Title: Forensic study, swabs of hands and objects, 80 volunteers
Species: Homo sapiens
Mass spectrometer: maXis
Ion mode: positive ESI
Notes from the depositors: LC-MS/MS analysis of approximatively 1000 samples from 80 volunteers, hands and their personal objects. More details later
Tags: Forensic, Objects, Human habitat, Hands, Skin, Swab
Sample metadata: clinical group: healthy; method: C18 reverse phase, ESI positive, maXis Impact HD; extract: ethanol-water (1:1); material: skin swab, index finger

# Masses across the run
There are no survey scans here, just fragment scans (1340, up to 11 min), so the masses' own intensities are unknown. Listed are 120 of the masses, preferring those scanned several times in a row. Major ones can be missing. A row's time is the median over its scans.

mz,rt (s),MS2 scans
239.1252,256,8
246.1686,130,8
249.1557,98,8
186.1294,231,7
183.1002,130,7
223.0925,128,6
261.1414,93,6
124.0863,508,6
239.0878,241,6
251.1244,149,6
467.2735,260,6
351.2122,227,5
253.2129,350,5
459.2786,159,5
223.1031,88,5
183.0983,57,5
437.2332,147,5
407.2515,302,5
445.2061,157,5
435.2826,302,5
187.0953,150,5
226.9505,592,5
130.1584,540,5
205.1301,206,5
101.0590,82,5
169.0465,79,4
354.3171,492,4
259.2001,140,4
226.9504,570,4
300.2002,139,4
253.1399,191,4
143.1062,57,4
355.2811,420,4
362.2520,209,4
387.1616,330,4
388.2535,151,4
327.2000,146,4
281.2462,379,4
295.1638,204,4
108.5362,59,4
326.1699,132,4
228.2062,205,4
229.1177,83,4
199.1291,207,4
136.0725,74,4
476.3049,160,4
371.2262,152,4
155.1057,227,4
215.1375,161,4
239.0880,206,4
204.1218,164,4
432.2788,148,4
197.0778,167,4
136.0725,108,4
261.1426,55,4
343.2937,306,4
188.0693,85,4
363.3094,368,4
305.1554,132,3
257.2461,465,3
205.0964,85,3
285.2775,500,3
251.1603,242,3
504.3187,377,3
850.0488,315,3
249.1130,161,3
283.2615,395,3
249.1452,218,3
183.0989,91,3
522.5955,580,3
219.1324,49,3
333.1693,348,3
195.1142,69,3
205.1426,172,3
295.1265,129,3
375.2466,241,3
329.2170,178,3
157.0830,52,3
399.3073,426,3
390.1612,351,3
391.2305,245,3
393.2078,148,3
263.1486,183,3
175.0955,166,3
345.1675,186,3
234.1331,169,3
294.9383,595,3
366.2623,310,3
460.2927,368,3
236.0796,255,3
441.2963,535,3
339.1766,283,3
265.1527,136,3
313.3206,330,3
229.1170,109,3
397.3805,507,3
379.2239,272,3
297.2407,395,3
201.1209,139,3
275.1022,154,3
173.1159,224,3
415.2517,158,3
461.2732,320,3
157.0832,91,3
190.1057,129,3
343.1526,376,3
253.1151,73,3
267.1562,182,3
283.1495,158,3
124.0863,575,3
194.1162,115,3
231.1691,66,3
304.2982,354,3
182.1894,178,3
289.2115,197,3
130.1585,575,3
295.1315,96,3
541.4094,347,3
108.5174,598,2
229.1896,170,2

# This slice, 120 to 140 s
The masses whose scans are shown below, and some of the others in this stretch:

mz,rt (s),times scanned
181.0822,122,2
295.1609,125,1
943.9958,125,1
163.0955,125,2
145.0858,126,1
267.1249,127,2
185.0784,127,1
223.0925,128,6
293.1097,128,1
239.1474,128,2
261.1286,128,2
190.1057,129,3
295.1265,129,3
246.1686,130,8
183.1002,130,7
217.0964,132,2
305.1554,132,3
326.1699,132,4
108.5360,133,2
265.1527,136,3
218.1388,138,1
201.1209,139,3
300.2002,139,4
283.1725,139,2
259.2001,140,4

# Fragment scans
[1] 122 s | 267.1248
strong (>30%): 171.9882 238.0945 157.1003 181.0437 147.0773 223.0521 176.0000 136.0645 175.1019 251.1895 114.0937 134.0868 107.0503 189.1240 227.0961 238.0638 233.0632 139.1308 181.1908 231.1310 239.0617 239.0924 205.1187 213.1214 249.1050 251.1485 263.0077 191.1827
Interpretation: Mass differences fit C2H4 to 239.0924. By mass alone: 157.1003 C12H13+.

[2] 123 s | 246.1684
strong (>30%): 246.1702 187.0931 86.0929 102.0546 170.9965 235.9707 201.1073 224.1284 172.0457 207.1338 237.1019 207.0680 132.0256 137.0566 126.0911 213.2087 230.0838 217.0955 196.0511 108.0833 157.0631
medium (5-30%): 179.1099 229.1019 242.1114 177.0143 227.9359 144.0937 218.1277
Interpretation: Tentative composition C12H24NO4+. A better scan would help confirm this. Some main peaks are unassigned, so the spectrum may be mixed.

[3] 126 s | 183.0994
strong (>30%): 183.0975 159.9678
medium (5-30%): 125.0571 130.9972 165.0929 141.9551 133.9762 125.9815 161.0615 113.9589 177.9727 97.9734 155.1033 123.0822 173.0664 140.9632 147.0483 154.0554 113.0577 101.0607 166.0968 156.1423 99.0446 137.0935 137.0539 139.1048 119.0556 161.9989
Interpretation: Mass differences fit CH2O2 to 137.0935.

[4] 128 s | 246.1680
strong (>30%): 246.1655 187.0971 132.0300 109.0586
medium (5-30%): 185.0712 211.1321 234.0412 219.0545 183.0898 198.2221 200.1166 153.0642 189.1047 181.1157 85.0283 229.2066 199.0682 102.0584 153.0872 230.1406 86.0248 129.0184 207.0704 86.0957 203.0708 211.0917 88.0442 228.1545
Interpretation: Mass differences fit H2O + NH3 to 211.1321. By mass alone: 86.0957 C5H12N+, 85.0283 C4H5O2+.

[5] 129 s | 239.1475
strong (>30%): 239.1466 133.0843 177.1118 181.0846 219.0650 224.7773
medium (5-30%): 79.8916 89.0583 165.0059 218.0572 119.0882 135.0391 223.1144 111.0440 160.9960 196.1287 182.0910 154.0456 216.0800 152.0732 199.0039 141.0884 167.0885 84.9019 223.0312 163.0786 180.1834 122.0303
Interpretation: The ion is C10H23O6+. A better scan would help confirm this. Some main peaks are unassigned, so the spectrum may be mixed.

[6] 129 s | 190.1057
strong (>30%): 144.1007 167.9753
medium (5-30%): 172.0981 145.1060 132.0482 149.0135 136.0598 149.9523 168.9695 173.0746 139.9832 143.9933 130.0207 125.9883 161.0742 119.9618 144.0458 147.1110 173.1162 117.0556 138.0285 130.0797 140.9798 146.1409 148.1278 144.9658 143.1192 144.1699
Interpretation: Tentative composition C8H16NO4+. Some main peaks are unassigned, so the spectrum may be mixed.

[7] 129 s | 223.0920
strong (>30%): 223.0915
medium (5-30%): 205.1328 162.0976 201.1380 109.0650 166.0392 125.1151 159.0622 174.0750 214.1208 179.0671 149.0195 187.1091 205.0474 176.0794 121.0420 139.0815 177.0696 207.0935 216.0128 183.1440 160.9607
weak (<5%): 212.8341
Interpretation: Mass differences fit H3PO4 to 125.1151. By mass alone: 109.0650 C7H9O+.

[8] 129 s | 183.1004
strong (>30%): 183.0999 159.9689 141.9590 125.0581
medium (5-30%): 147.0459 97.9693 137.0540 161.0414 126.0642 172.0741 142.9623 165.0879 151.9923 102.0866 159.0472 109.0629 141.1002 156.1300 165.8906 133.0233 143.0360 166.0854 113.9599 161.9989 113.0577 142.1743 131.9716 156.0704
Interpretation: Tentative composition C10H15O3+. Some main peaks are unassigned, so the spectrum may be mixed.

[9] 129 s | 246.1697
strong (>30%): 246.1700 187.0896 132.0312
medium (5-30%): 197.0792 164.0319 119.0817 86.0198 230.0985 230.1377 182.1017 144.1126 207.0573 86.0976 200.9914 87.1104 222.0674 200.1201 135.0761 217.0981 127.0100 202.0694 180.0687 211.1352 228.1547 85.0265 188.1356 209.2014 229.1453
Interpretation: Tentative composition C12H24NO4+. Some main peaks are unassigned, so the spectrum may be mixed.

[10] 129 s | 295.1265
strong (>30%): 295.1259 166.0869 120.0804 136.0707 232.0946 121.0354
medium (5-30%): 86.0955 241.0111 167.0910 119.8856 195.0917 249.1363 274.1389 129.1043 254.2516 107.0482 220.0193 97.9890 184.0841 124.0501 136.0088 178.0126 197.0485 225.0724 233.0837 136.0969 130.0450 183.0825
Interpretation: Tentative composition C14H19N2O5+. A better scan would help confirm this.

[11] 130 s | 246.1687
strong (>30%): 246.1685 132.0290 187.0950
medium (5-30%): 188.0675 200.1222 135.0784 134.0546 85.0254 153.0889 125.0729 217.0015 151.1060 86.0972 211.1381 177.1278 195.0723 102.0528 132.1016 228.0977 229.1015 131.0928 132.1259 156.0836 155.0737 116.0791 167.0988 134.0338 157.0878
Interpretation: Tentative composition C12H24NO4+. Some main peaks are unassigned, so the spectrum may be mixed.

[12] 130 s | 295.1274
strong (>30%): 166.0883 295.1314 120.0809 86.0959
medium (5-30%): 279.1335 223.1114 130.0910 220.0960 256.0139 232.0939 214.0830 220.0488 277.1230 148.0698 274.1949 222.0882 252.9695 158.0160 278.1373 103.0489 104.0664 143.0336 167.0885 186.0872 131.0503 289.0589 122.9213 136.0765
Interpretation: Mass differences fit C2H5NO2 to 220.0960. By mass alone: 120.0809 C8H10N+, 103.0489 C3H7N2O2+, 86.0959 C5H12N+.

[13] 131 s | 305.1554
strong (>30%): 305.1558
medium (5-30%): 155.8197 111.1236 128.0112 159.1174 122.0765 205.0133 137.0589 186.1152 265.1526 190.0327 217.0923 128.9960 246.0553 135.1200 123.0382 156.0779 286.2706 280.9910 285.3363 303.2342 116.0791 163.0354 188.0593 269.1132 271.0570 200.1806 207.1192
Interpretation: The ion is C12H26NaO7+. Another ion of the same compound would help confirm this. Some main peaks are unassigned, so the spectrum may be mixed.

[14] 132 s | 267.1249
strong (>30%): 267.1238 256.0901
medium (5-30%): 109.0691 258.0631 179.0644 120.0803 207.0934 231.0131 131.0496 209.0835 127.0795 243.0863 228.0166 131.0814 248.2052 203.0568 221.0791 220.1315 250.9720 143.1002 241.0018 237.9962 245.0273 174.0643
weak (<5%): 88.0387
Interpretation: By mass alone: 120.0803 C8H10N+.

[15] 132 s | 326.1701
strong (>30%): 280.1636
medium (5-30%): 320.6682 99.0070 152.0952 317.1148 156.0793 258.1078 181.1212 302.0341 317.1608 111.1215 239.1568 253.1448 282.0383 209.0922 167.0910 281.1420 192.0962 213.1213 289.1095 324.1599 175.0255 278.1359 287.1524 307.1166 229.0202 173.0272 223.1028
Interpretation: Mass differences fit CH2O2 to 280.1636, C5H8 to 258.1078. By mass alone: 99.0070 C4H3O3+. Formula candidates: C15H24N3O5+, score 0.42.

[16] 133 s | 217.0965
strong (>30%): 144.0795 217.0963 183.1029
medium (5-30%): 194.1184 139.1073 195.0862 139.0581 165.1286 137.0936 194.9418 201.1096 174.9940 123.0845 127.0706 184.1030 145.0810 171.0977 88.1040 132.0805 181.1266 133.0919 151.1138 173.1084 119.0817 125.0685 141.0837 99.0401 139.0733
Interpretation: Tentative composition C12H13N2O2+. Some main peaks are unassigned, so the spectrum may be mixed.

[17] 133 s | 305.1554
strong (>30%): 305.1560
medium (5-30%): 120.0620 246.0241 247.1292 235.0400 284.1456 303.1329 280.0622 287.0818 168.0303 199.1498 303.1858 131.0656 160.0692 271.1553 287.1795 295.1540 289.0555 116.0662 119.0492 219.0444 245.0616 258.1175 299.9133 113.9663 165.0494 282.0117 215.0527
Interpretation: The ion is C12H26NaO7+. Another ion of the same compound would help confirm this. Some main peaks are unassigned, so the spectrum may be mixed.

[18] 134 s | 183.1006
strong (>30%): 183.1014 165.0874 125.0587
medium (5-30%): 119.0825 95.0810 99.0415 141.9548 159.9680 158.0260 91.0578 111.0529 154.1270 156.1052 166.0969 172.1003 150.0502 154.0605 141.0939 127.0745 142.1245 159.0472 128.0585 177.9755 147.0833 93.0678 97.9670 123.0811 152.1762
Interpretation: The ion is C10H15O3+. Some main peaks are unassigned, so the spectrum may be mixed.

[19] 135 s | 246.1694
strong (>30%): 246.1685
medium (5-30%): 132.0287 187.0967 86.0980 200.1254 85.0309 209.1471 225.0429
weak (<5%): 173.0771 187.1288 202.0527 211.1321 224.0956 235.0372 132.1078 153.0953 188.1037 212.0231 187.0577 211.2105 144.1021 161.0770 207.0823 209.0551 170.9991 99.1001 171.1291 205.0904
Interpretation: Tentative composition C12H24NO4+.

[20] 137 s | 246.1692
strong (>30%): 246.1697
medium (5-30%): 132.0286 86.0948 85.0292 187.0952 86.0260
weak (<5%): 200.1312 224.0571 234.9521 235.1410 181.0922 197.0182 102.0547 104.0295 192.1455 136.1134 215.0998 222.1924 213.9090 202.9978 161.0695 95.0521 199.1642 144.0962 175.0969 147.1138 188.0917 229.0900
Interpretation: Tentative composition C12H24NO4+.

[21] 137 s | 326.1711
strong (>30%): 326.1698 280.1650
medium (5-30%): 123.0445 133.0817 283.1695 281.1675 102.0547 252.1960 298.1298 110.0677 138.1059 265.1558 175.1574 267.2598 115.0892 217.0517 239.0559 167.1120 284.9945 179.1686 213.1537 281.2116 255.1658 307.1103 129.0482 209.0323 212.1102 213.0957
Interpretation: Mass differences fit CH2O2 to 280.1650. By mass alone: 123.0445 C7H7O2+, 102.0547 C4H8NO2+.

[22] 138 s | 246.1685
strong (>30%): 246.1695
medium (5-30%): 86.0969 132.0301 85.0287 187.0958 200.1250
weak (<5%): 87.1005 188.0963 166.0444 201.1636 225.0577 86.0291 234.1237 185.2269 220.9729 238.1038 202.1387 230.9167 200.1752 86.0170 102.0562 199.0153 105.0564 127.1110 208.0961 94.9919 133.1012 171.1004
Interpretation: Tentative composition C12H24NO4+.

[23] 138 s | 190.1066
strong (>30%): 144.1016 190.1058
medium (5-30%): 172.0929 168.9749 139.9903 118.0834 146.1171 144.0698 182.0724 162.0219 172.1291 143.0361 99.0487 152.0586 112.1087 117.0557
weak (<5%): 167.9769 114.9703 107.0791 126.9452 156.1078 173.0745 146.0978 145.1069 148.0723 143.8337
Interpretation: The ion is C8H16NO4+. Estimated probability 1.00. Likely class: Carboxylic acids and derivatives.
Assigned peaks: 190.1058 = precursor; 146.1171 = C7H16NO2+ (loss of CO2); 144.1016 = C7H14NO2+ (loss of CH2O2)

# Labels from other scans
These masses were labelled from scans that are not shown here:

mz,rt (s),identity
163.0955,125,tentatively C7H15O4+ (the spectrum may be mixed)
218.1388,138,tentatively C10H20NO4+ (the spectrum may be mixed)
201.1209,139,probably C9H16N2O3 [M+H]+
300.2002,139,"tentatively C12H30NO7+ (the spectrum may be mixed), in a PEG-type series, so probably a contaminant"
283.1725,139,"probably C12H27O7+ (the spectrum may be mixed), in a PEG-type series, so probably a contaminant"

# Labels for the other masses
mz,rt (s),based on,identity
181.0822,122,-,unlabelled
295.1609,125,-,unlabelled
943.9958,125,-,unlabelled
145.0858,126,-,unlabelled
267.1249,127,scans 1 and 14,unlabelled
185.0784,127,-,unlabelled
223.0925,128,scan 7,unlabelled
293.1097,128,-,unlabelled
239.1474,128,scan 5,"probably C10H23O6+ (the spectrum may be mixed), in a PEG-type series, so probably a contaminant"
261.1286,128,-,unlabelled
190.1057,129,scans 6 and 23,tentatively C8H16NO4+ (the spectrum may be mixed)
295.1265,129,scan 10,tentatively C14H19N2O5+
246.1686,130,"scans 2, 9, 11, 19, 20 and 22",tentatively C12H24NO4+ (the spectrum may be mixed)
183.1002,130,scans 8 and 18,tentatively C10H15O3+ (the spectrum may be mixed)
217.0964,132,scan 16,tentatively C12H13N2O2+ (the spectrum may be mixed)
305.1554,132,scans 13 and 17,probably C12H26NaO7+ (the spectrum may be mixed)
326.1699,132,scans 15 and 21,unlabelled
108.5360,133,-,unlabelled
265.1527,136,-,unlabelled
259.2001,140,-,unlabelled